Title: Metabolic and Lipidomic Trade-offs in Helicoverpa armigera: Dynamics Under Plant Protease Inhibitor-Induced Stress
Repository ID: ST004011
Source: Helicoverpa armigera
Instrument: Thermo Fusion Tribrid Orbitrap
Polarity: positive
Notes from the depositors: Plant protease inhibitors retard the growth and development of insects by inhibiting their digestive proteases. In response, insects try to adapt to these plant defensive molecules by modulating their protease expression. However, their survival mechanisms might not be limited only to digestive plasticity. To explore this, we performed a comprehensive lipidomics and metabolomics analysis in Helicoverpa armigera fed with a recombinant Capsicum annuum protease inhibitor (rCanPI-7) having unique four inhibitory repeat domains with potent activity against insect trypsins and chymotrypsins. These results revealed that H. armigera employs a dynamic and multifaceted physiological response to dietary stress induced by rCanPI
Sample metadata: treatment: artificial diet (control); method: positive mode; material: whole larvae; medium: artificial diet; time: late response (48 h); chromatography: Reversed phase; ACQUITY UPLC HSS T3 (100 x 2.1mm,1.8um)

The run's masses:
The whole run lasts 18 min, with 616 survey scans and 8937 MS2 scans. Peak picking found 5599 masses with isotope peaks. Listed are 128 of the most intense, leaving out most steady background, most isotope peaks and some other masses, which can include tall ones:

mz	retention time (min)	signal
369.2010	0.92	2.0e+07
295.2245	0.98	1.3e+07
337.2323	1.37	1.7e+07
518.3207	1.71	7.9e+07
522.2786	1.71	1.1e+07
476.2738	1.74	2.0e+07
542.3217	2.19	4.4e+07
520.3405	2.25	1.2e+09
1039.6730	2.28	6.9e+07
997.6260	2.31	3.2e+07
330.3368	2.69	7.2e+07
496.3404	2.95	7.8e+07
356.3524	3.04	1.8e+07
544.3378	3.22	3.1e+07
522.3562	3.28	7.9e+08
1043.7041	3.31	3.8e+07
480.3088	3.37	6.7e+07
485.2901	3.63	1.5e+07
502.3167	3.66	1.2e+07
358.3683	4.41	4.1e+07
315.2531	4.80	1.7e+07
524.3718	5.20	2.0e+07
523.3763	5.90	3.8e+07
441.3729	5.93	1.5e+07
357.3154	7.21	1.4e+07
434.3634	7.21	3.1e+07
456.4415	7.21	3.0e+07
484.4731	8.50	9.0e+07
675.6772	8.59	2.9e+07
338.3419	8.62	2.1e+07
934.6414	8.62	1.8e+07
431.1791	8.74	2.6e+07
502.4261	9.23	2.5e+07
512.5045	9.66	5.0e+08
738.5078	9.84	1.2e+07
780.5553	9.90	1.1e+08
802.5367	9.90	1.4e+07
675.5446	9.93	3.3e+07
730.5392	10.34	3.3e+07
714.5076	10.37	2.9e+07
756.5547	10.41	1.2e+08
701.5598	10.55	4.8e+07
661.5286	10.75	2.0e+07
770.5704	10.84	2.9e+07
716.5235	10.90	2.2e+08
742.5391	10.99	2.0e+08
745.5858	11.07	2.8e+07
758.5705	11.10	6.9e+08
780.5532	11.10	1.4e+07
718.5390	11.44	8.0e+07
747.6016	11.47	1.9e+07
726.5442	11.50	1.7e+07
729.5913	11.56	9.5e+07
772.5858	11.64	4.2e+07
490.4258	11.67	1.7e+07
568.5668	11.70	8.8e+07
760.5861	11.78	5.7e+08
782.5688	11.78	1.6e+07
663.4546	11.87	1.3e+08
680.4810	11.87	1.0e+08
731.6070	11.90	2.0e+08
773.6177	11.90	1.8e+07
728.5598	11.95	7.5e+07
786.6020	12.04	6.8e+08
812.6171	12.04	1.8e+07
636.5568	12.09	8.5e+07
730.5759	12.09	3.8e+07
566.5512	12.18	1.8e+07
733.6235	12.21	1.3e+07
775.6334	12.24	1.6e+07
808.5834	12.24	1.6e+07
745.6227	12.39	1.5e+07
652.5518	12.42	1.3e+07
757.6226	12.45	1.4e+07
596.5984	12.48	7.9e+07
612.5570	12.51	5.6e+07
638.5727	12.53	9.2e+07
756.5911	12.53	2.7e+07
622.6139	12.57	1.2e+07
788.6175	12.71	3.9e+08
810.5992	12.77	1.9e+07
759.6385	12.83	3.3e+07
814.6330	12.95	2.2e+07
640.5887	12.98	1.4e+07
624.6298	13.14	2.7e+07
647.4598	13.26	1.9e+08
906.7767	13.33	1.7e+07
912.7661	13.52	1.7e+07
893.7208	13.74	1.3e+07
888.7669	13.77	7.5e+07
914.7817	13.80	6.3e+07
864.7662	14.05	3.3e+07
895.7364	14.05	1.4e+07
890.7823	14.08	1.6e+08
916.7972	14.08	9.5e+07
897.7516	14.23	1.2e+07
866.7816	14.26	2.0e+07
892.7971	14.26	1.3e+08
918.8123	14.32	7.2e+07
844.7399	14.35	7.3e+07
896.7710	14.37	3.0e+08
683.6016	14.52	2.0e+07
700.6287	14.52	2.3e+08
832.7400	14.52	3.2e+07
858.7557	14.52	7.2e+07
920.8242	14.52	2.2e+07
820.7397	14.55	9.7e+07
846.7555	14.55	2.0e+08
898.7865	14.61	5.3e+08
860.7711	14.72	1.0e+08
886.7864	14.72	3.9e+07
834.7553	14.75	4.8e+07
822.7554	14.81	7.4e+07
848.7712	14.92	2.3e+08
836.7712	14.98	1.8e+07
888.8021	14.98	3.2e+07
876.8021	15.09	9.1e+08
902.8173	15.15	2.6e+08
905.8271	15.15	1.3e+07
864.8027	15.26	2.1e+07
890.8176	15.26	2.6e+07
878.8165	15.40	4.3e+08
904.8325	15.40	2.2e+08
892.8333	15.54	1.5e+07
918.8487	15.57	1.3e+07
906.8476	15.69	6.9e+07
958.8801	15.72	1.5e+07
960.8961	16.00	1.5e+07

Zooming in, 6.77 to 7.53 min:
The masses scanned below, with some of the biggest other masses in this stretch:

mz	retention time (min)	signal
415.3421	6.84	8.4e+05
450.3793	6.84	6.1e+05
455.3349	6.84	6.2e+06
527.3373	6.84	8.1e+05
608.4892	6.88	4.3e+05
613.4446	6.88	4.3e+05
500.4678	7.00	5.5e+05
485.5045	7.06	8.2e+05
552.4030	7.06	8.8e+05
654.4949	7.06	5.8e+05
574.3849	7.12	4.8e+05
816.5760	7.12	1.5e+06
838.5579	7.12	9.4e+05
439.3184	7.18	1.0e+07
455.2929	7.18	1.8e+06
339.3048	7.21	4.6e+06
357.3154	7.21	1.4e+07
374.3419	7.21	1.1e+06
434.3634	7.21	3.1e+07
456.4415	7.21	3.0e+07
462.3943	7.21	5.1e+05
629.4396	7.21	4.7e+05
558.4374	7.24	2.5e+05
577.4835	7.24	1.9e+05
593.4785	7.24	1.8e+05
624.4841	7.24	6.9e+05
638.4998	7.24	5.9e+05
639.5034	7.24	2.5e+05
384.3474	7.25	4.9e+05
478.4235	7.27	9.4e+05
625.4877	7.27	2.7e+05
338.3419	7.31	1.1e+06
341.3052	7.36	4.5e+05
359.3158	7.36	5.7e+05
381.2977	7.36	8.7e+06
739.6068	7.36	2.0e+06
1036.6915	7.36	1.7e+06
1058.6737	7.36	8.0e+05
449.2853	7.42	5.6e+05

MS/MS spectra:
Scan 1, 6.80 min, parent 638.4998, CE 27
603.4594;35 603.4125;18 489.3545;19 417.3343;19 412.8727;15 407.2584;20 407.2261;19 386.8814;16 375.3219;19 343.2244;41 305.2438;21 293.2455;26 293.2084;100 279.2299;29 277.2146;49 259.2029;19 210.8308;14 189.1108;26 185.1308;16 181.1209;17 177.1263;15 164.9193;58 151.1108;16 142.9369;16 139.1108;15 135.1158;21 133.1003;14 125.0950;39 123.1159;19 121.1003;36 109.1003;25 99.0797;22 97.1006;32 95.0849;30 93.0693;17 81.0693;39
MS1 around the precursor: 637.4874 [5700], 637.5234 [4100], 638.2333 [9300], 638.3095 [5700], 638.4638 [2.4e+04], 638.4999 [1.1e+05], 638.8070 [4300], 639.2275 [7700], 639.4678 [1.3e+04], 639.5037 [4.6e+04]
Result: Likely formula C37H64O7 ([M+NH4]+, ion C37H68NO7+). This scan alone may not settle the call. Confidence 0.73.
Possible structures for C37H64O7 [M+NH4]+ (probability): CCCCCC1OC1CC=CCCCCCCCC(=O)OCOC(=O)CCCCCCCC1OC1CC1OC1CCCCC (in silico): 9%; CCCCCC=CCC1OC1CCCCCCCC(=O)OCOC(=O)CCCCCCCC1OC1CC1OC1CCCCC (in silico): 3%; something else: 88%
Annotated peaks: 603.4594: C37H63O6+ (loss of H2O + NH3); 417.3343: C27H45O3+; 343.2244: C22H31O3+; 293.2455: C19H33O2+; 293.2084: C18H29O3+; 279.2299: C18H31O2+; 277.2146: C18H29O2+; 189.1108: C9H17O4+; 185.1308: C14H17+; 181.1209: C11H17O2+; 177.1263: C12H17O+; 151.1108: C10H15O+; 139.1108: C9H15O+; 135.1158: C10H15+; 133.1003: C10H13+; 125.0950: C8H13O+; 123.1159: C9H15+; 121.1003: C9H13+; 109.1003: C8H13+; 99.0797: C6H11O+; 97.1006: C7H13+; 95.0849: C7H11+; 93.0693: C7H9+; 81.0693: C6H9+

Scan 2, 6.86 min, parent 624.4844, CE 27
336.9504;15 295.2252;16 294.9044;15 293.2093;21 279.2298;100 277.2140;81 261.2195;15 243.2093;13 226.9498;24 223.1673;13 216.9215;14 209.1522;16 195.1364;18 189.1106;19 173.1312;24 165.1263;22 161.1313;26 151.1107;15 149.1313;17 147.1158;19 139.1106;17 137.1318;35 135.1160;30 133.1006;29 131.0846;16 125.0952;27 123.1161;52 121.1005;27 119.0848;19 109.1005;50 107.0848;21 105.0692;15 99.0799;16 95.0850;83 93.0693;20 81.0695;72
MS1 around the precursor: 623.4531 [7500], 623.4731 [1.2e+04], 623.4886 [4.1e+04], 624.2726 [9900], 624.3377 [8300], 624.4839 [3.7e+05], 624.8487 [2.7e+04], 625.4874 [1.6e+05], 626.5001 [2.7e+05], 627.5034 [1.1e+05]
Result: Tentative composition C36H66NO7+. Confidence 0.69.
Possible structures for C36H62O7 [M+NH4]+ (probability): CCCCCC1OC1CC=CCCCCCCCC(=O)OOOC(=O)CCCCCCCC=CCC1OC1CCCCC (in silico): 12%; something else: 88%
Annotated peaks: 295.2252: C18H31O3+; 293.2093: C18H29O3+; 279.2298: C18H31O2+; 277.2140: C18H29O2+; 261.2195: C18H29O+; 243.2093: C18H27+; 223.1673: C14H23O2+; 209.1522: C13H21O2+; 195.1364: C12H19O2+; 189.1106: C9H17O4+; 173.1312: C13H17+; 165.1263: C11H17O+; 161.1313: C12H17+; 151.1107: C10H15O+; 149.1313: C11H17+; 147.1158: C11H15+; 139.1106: C9H15O+; 137.1318: C10H17+; 135.1160: C10H15+; 133.1006: C10H13+; 131.0846: C10H11+; 125.0952: C8H13O+; 123.1161: C9H15+; 121.1005: C9H13+; 119.0848: C9H11+; 109.1005: C8H13+; 107.0848: C8H11+; 105.0692: C8H9+; 99.0799: C6H11O+; 95.0850: C7H11+; 93.0693: C7H9+; 81.0695: C6H9+

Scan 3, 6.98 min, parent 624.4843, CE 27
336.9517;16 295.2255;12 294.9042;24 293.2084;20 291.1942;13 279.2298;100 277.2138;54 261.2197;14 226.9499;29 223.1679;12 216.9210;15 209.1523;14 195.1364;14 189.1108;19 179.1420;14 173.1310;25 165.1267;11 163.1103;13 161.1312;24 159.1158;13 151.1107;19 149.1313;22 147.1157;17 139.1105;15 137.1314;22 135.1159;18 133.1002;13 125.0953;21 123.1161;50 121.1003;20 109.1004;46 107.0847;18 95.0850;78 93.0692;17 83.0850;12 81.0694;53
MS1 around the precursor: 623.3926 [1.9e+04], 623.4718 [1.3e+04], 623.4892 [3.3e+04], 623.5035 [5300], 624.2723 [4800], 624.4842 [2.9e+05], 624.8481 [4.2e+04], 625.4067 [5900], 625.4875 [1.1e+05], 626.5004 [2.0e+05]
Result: Tentative composition C36H66NO7+. Confidence 0.69.
Annotated peaks: 295.2255: C18H31O3+; 293.2084: C18H29O3+; 291.1942: C18H27O3+; 279.2298: C18H31O2+; 277.2138: C18H29O2+; 261.2197: C18H29O+; 223.1679: C14H23O2+; 209.1523: C13H21O2+; 195.1364: C12H19O2+; 189.1108: C9H17O4+; 179.1420: C12H19O+; 173.1310: C13H17+; 165.1267: C11H17O+; 163.1103: C11H15O+; 161.1312: C12H17+; 159.1158: C12H15+; 151.1107: C10H15O+; 149.1313: C11H17+; 147.1157: C11H15+; 139.1105: C9H15O+; 137.1314: C10H17+; 135.1159: C10H15+; 133.1002: C10H13+; 125.0953: C8H13O+; 123.1161: C9H15+; 121.1003: C9H13+; 109.1004: C8H13+; 107.0847: C8H11+; 95.0850: C7H11+; 93.0692: C7H9+; 83.0850: C6H11+; 81.0694: C6H9+

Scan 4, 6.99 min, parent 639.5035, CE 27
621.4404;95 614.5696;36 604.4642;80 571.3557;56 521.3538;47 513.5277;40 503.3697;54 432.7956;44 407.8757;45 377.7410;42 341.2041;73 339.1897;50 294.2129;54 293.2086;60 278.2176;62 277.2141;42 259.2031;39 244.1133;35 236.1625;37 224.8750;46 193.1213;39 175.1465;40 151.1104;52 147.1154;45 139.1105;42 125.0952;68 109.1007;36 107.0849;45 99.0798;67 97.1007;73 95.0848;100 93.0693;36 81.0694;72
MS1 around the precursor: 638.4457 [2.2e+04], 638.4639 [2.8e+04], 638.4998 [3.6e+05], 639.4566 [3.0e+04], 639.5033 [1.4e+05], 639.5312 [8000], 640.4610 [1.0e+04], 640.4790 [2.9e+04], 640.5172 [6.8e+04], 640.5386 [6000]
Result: Tentative composition C37H68NO7+. What was isolated is the M+1 isotope of that ion. Confidence 0.70.

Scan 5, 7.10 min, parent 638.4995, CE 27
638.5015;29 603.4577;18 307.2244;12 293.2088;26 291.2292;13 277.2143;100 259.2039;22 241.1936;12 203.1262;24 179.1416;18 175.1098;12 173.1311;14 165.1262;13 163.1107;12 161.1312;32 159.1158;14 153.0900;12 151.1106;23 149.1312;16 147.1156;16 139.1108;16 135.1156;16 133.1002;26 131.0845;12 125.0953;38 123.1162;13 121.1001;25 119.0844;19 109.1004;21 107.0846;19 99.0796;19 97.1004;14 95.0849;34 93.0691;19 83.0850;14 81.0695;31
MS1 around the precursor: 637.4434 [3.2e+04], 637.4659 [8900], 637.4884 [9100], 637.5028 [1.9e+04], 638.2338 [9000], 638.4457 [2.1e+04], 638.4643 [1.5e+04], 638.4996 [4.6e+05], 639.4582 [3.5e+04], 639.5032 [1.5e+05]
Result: Tentative composition C37H68NO7+. Confidence 0.79.
Annotated peaks: 638.5015: C37H68NO7+ (precursor); 603.4577: C37H63O6+ (loss of H2O + NH3); 307.2244: C19H31O3+; 293.2088: C18H29O3+; 291.2292: C19H31O2+; 277.2143: C18H29O2+; 259.2039: C18H27O+; 241.1936: C18H25+; 203.1262: C10H19O4+; 179.1416: C12H19O+; 175.1098: C12H15O+; 173.1311: C13H17+; 165.1262: C11H17O+; 163.1107: C11H15O+; 161.1312: C12H17+; 159.1158: C12H15+; 153.0900: C9H13O2+; 151.1106: C10H15O+; 149.1312: C11H17+; 147.1156: C11H15+; 139.1108: C9H15O+; 135.1156: C10H15+; 133.1002: C10H13+; 131.0845: C10H11+; 125.0953: C8H13O+; 123.1162: C9H15+; 121.1001: C9H13+; 119.0844: C9H11+; 109.1004: C8H13+; 107.0846: C8H11+; 99.0796: C6H11O+; 97.1004: C7H13+; 95.0849: C7H11+; 93.0691: C7H9+; 83.0850: C6H11+; 81.0695: C6H9+

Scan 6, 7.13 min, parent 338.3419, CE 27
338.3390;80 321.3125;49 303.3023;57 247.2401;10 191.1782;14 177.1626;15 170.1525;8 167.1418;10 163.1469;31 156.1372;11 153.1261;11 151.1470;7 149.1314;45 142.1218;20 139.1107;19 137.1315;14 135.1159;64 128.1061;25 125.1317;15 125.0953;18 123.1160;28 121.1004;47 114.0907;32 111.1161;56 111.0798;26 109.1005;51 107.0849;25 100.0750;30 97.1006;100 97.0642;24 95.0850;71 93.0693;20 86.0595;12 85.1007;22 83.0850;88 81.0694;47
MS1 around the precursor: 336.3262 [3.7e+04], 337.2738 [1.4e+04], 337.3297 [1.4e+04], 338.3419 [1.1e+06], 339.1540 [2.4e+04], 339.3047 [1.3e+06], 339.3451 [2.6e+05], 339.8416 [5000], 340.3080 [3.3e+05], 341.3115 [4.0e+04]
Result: Composition C22H44NO+; not identified further. Possibly formed in the source. Confidence 1.00.
Annotated peaks: 338.3390: C22H44NO+ (precursor); 321.3125: C22H41O+ (loss of NH3); 303.3023: C22H39+ (loss of H2O + NH3); 177.1626: C13H21+; 170.1525: C10H20NO+; 167.1418: C11H19O+; 163.1469: C12H19+; 156.1372: C9H18NO+; 153.1261: C10H17O+; 151.1470: C11H19+; 149.1314: C11H17+; 142.1218: C8H16NO+; 139.1107: C9H15O+; 137.1315: C10H17+; 135.1159: C10H15+; 128.1061: C7H14NO+; 125.1317: C9H17+; 125.0953: C8H13O+; 123.1160: C9H15+; 121.1004: C9H13+; 114.0907: C6H12NO+; 111.1161: C8H15+; 111.0798: C7H11O+; 109.1005: C8H13+; 107.0849: C8H11+; 100.0750: C5H10NO+; 97.1006: C7H13+; 97.0642: C6H9O+; 95.0850: C7H11+; 93.0693: C7H9+; 86.0595: C4H8NO+; 85.1007: C6H13+; 83.0850: C6H11+; 81.0694: C6H9+

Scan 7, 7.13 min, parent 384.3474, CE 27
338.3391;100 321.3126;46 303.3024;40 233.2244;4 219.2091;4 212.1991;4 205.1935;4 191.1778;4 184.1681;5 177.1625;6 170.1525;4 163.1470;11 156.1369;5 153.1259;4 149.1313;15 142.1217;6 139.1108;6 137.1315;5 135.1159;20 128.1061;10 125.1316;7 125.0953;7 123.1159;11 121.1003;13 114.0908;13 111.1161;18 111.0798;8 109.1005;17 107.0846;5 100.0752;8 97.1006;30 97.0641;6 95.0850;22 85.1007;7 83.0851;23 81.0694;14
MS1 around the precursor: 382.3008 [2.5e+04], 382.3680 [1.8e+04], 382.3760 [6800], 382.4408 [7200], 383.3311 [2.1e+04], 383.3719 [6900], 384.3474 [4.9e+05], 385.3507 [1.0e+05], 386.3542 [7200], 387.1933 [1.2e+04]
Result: Likely formula C23H45NO3 ([M+H]+, ion C23H46NO3+). Confidence 0.93.
Possible structures for C23H45NO3 [M+H]+ (probability): 23-amino-23-oxotricosanoic acid, NC(=O)CCCCCCCCCCCCCCCCCCCCCC(=O)O: 13%; something else: 87%
Annotated peaks: 338.3391: C22H44NO+ (loss of CH2O2); 321.3126: C22H41O+ (loss of CH5NO2); 303.3024: C22H39+; 205.1935: C15H25+; 191.1778: C14H23+; 184.1681: C11H22NO+; 177.1625: C13H21+; 163.1470: C12H19+; 156.1369: C9H18NO+; 153.1259: C10H17O+; 149.1313: C11H17+; 142.1217: C8H16NO+; 139.1108: C9H15O+; 137.1315: C10H17+; 135.1159: C10H15+; 128.1061: C7H14NO+; 125.1316: C9H17+; 125.0953: C8H13O+; 123.1159: C9H15+; 121.1003: C9H13+; 114.0908: C6H12NO+; 111.1161: C8H15+; 111.0798: C7H11O+; 109.1005: C8H13+; 107.0846: C8H11+; 100.0752: C5H10NO+; 97.1006: C7H13+; 97.0641: C6H9O+; 95.0850: C7H11+; 85.1007: C6H13+; 83.0851: C6H11+; 81.0694: C6H9+

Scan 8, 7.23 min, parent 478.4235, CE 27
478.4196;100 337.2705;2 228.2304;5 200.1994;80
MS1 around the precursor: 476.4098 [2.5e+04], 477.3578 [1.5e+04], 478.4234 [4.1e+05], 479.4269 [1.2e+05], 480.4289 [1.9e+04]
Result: Tentative composition C28H57NNaO3+. This ion alone may not settle the call. Confidence 0.69.
Annotated peaks: 478.4196: C28H57NNaO3+ (precursor); 228.2304: C14H30NO+; 200.1994: C12H26NO+

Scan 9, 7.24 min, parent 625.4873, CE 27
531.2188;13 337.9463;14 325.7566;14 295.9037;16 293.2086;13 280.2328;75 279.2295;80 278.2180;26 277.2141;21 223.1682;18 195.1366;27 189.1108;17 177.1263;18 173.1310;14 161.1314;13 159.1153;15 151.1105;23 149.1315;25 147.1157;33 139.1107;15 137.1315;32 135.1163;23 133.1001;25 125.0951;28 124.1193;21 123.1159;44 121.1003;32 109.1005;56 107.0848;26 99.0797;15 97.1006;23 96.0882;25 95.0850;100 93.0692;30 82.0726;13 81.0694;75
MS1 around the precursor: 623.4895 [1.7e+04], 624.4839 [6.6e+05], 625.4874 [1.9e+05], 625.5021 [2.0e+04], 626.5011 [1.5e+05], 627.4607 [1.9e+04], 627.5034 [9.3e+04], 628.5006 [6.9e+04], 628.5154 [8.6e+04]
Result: Low-mass fragments fit 173.1310 C13H17+, 161.1314 C12H17+, 159.1153 C12H15+, 149.1315 C11H17+, 147.1157 C11H15+, 139.1107 C9H15O+, 137.1315 C10H17+, 135.1163 C10H15+, 133.1001 C10H13+, 125.0951 C8H13O+, 123.1159 C9H15+, 121.1003 C9H13+, 109.1005 C8H13+, 107.0848 C8H11+, 99.0797 C6H11O+, 97.1006 C7H13+, 95.0850 C7H11+, 93.0692 C7H9+, 81.0694 C6H9+.

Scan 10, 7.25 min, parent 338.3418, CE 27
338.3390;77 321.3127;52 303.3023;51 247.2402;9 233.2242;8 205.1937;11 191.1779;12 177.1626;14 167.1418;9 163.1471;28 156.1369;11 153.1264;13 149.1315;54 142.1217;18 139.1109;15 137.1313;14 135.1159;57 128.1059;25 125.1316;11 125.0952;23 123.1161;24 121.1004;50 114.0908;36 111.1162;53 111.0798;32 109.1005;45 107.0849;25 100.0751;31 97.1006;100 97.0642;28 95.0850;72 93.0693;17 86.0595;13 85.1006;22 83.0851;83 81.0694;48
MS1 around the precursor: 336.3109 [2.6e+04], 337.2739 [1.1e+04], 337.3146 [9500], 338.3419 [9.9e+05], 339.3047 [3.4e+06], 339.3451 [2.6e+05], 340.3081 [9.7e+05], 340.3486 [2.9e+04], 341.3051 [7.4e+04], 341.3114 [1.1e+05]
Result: Composition C22H44NO+; not identified further. Confidence 1.00. Class: Fatty Acyls. Possibly formed in the source.
Annotated peaks: 338.3390: C22H44NO+ (precursor); 321.3127: C22H41O+ (loss of NH3); 303.3023: C22H39+ (loss of H2O + NH3); 177.1626: C13H21+; 167.1418: C11H19O+; 163.1471: C12H19+; 156.1369: C9H18NO+; 153.1264: C10H17O+; 149.1315: C11H17+; 142.1217: C8H16NO+; 139.1109: C9H15O+; 137.1313: C10H17+; 135.1159: C10H15+; 128.1059: C7H14NO+; 125.1316: C9H17+; 125.0952: C8H13O+; 123.1161: C9H15+; 121.1004: C9H13+; 114.0908: C6H12NO+; 111.1162: C8H15+; 111.0798: C7H11O+; 109.1005: C8H13+; 107.0849: C8H11+; 100.0751: C5H10NO+; 97.1006: C7H13+; 97.0642: C6H9O+; 95.0850: C7H11+; 93.0693: C7H9+; 86.0595: C4H8NO+; 85.1006: C6H13+; 83.0851: C6H11+; 81.0694: C6H9+

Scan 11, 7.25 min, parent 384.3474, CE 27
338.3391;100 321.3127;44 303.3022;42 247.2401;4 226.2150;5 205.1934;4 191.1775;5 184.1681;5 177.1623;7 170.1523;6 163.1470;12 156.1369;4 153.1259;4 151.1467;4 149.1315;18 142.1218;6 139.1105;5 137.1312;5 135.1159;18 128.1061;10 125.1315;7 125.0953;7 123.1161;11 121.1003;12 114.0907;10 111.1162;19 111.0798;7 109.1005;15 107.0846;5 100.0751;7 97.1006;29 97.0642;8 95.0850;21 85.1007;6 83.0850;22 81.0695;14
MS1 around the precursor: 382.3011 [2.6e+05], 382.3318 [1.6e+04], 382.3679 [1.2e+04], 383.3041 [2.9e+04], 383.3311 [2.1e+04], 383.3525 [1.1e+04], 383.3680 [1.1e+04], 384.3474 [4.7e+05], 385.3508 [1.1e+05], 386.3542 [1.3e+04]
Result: Likely formula C23H45NO3 ([M+H]+, ion C23H46NO3+). Confidence 0.93.
Possible structures for C23H45NO3 [M+H]+ (probability): 23-amino-23-oxotricosanoic acid, NC(=O)CCCCCCCCCCCCCCCCCCCCCC(=O)O: 13%; something else: 87%
Annotated peaks: 338.3391: C22H44NO+ (loss of CH2O2); 321.3127: C22H41O+ (loss of CH5NO2); 303.3022: C22H39+; 226.2150: C14H28NO+; 191.1775: C14H23+; 184.1681: C11H22NO+; 177.1623: C13H21+; 170.1523: C10H20NO+; 163.1470: C12H19+; 156.1369: C9H18NO+; 153.1259: C10H17O+; 151.1467: C11H19+; 149.1315: C11H17+; 142.1218: C8H16NO+; 139.1105: C9H15O+; 137.1312: C10H17+; 135.1159: C10H15+; 128.1061: C7H14NO+; 125.1315: C9H17+; 125.0953: C8H13O+; 123.1161: C9H15+; 121.1003: C9H13+; 114.0907: C6H12NO+; 111.1162: C8H15+; 111.0798: C7H11O+; 109.1005: C8H13+; 107.0846: C8H11+; 100.0751: C5H10NO+; 97.1006: C7H13+; 97.0642: C6H9O+; 95.0850: C7H11+; 85.1007: C6H13+; 83.0850: C6H11+; 81.0695: C6H9+

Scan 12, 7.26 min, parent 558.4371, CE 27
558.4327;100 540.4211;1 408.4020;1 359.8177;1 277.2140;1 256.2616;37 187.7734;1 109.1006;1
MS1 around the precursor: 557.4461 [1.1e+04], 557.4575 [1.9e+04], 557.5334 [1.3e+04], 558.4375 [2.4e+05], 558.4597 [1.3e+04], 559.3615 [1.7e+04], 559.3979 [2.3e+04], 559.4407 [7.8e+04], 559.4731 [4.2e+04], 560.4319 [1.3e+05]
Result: Tentative formulas, best first: C31H60NO7+ 0.85.

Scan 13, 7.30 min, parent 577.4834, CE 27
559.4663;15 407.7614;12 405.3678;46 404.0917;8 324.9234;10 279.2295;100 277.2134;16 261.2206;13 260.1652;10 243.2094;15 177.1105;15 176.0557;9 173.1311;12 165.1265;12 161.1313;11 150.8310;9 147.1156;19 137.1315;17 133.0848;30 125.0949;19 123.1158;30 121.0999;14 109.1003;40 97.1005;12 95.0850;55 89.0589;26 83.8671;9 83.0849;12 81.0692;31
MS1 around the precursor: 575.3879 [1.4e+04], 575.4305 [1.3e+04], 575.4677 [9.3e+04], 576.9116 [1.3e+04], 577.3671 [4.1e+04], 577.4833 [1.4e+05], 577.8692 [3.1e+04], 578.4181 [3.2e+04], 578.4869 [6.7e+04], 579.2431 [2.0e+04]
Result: Tentative composition C36H65O5+.
Annotated peaks: 279.2295: C18H31O2+; 261.2206: C18H29O+; 243.2094: C18H27+; 173.1311: C13H17+; 165.1265: C11H17O+; 161.1313: C12H17+; 147.1156: C11H15+; 137.1315: C10H17+; 125.0949: C8H13O+; 123.1158: C9H15+; 121.0999: C9H13+; 109.1003: C8H13+; 97.1005: C7H13+; 95.0850: C7H11+; 83.0849: C6H11+; 81.0692: C6H9+

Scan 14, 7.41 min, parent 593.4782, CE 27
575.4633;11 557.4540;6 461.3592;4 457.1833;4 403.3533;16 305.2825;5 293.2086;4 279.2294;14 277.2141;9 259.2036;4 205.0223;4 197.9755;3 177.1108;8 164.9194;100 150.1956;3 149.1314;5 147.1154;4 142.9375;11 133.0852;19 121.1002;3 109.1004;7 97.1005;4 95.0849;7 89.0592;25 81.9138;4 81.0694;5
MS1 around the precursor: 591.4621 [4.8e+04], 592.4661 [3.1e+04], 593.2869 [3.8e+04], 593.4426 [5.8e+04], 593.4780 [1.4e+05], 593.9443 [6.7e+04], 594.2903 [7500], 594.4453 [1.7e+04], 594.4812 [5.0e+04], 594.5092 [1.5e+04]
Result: Tentative composition C36H65O6+. This ion alone may not settle the call. Some main peaks are unassigned, so the spectrum may be mixed. The spectrum may be mixed.

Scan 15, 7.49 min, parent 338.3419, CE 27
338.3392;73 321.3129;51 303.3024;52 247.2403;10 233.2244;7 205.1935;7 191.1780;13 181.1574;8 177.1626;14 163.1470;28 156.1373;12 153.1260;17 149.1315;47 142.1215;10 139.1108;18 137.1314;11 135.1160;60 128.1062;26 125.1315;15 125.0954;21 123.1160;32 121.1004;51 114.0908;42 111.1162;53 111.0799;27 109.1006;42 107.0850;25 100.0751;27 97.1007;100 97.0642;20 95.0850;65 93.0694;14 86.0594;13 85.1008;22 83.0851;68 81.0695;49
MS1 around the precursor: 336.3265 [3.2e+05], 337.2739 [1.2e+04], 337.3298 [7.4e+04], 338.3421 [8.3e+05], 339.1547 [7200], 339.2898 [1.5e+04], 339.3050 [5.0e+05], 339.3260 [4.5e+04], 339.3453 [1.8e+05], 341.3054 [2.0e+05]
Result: Composition C22H44NO+; not identified further. Possibly formed in the source. Confidence 1.00.
Annotated peaks: 338.3392: C22H44NO+ (precursor); 321.3129: C22H41O+ (loss of NH3); 303.3024: C22H39+ (loss of H2O + NH3); 181.1574: C12H21O+; 177.1626: C13H21+; 163.1470: C12H19+; 156.1373: C9H18NO+; 153.1260: C10H17O+; 149.1315: C11H17+; 142.1215: C8H16NO+; 139.1108: C9H15O+; 137.1314: C10H17+; 135.1160: C10H15+; 128.1062: C7H14NO+; 125.1315: C9H17+; 125.0954: C8H13O+; 123.1160: C9H15+; 121.1004: C9H13+; 114.0908: C6H12NO+; 111.1162: C8H15+; 111.0799: C7H11O+; 109.1006: C8H13+; 107.0850: C8H11+; 100.0751: C5H10NO+; 97.1007: C7H13+; 97.0642: C6H9O+; 95.0850: C7H11+; 93.0694: C7H9+; 86.0594: C4H8NO+; 85.1008: C6H13+; 83.0851: C6H11+; 81.0695: C6H9+

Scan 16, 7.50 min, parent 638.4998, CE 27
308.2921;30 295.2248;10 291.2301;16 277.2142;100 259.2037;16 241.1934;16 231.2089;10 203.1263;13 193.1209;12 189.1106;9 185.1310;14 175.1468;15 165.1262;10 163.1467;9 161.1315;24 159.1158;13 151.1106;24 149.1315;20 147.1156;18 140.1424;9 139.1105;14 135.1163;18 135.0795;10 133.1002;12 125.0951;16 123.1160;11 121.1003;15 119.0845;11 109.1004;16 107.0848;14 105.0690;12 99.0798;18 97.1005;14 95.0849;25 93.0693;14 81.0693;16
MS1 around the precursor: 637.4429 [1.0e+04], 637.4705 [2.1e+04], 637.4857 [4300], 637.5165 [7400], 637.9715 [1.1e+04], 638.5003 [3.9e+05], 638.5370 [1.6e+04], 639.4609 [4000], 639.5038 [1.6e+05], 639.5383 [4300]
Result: Tentative composition C37H68NO7+. Confidence 0.79.
Annotated peaks: 308.2921: C20H38NO+; 295.2248: C18H31O3+; 291.2301: C19H31O2+; 277.2142: C18H29O2+; 259.2037: C18H27O+; 241.1934: C18H25+; 231.2089: C17H27+; 203.1263: C10H19O4+; 193.1209: C12H17O2+; 189.1106: C9H17O4+; 185.1310: C14H17+; 175.1468: C13H19+; 165.1262: C11H17O+; 163.1467: C12H19+; 161.1315: C12H17+; 159.1158: C12H15+; 151.1106: C10H15O+; 149.1315: C11H17+; 147.1156: C11H15+; 139.1105: C9H15O+; 135.1163: C10H15+; 135.0795: C9H11O+; 133.1002: C10H13+; 125.0951: C8H13O+; 123.1160: C9H15+; 121.1003: C9H13+; 119.0845: C9H11+; 109.1004: C8H13+; 107.0848: C8H11+; 105.0690: C8H9+; 99.0798: C6H11O+; 97.1005: C7H13+; 95.0849: C7H11+; 93.0693: C7H9+; 81.0693: C6H9+

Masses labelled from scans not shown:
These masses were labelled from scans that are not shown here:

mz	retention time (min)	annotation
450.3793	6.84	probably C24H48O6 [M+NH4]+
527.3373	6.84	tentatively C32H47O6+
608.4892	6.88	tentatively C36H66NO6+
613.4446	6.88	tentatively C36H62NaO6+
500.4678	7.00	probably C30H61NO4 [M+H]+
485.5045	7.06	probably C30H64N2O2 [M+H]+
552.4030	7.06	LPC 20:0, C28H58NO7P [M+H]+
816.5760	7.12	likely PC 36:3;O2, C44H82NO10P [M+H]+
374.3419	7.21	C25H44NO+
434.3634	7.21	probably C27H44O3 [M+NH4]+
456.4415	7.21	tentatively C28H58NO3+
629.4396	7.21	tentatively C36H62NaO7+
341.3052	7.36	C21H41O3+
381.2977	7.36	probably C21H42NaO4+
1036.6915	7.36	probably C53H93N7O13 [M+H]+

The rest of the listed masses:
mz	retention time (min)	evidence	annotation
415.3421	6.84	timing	probably [M+H-H2O]+ of the molecule that gives 450.3793 (C24H48O6)
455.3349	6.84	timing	probably [M+Na]+ of the molecule that gives 450.3793 (C24H48O6)
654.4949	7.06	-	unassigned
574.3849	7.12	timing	probably [M+Na]+ of the molecule that gives 552.4030 (LPC 20:0)
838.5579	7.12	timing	probably [M+Na]+ of the molecule that gives 816.5760 (likely PC 36:3;O2)
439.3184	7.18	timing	probably [M+Na]+ of the molecule that gives 434.3634 (C27H44O3)
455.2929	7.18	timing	probably [M+K]+ of the molecule that gives 434.3634 (C27H44O3)
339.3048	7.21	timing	probably [M+H-H2O]+ of the molecule that gives 374.3419 (C25H40O)
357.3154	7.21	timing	probably [M+H]+ of the molecule that gives 374.3419 (C25H40O)
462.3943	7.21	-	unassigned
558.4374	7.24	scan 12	unassigned
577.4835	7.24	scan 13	tentatively C36H65O5+
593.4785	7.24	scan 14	tentatively C36H65O6+ (the spectrum may be mixed)
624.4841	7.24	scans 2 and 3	tentatively C36H66NO7+
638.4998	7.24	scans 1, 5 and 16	probably C37H64O7 [M+NH4]+
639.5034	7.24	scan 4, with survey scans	probably an isotope peak of 638.4998
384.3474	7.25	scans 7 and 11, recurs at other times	probably C23H45NO3 [M+H]+ (perhaps background, or a peak's tail)
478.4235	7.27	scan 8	tentatively C28H57NNaO3+
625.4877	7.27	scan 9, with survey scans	probably an isotope peak of 624.4841
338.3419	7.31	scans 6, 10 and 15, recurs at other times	C22H44NO+ (perhaps background, or a peak's tail)
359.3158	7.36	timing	probably [M+H]+ of the molecule that gives 381.2977 (C21H42O4)
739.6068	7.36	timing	probably [2M+Na]+ of the molecule that gives 381.2977 (C21H42O4)
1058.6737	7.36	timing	probably [M+Na]+ of the molecule that gives 1036.6915 (C53H93N7O13)
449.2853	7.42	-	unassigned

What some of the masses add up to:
- At 6.84 min, 3 masses probably come from one molecule, C24H48O6: 450.3793 [M+NH4]+, 455.3349 [M+Na]+ and 415.3421 [M+H-H2O]+.
- At 7.06 min, 2 masses probably come from one molecule, LPC 20:0 (C28H58NO7P): 552.4030 [M+H]+ and 574.3849 [M+Na]+.
- At 7.12 min, 2 masses probably come from one molecule, likely PC 36:3;O2 (C44H82NO10P): 816.5760 [M+H]+ and 838.5579 [M+Na]+.
- At 7.21 min, 3 masses probably come from one molecule, C27H44O3: 434.3634 [M+NH4]+, 439.3184 [M+Na]+ and 455.2929 [M+K]+.
- At 7.21 min, 3 masses probably come from one molecule, C25H40O: 374.3419 [M+NH4]+, 357.3154 [M+H]+ and 339.3048 [M+H-H2O]+.
- At 7.36 min, 2 masses probably come from one molecule, C53H93N7O13: 1036.6915 [M+H]+ and 1058.6737 [M+Na]+.
- At 7.36 min, 3 masses probably come from one molecule, C21H42O4: 381.2977 [M+Na]+, 359.3158 [M+H]+ and 739.6068 [2M+Na]+.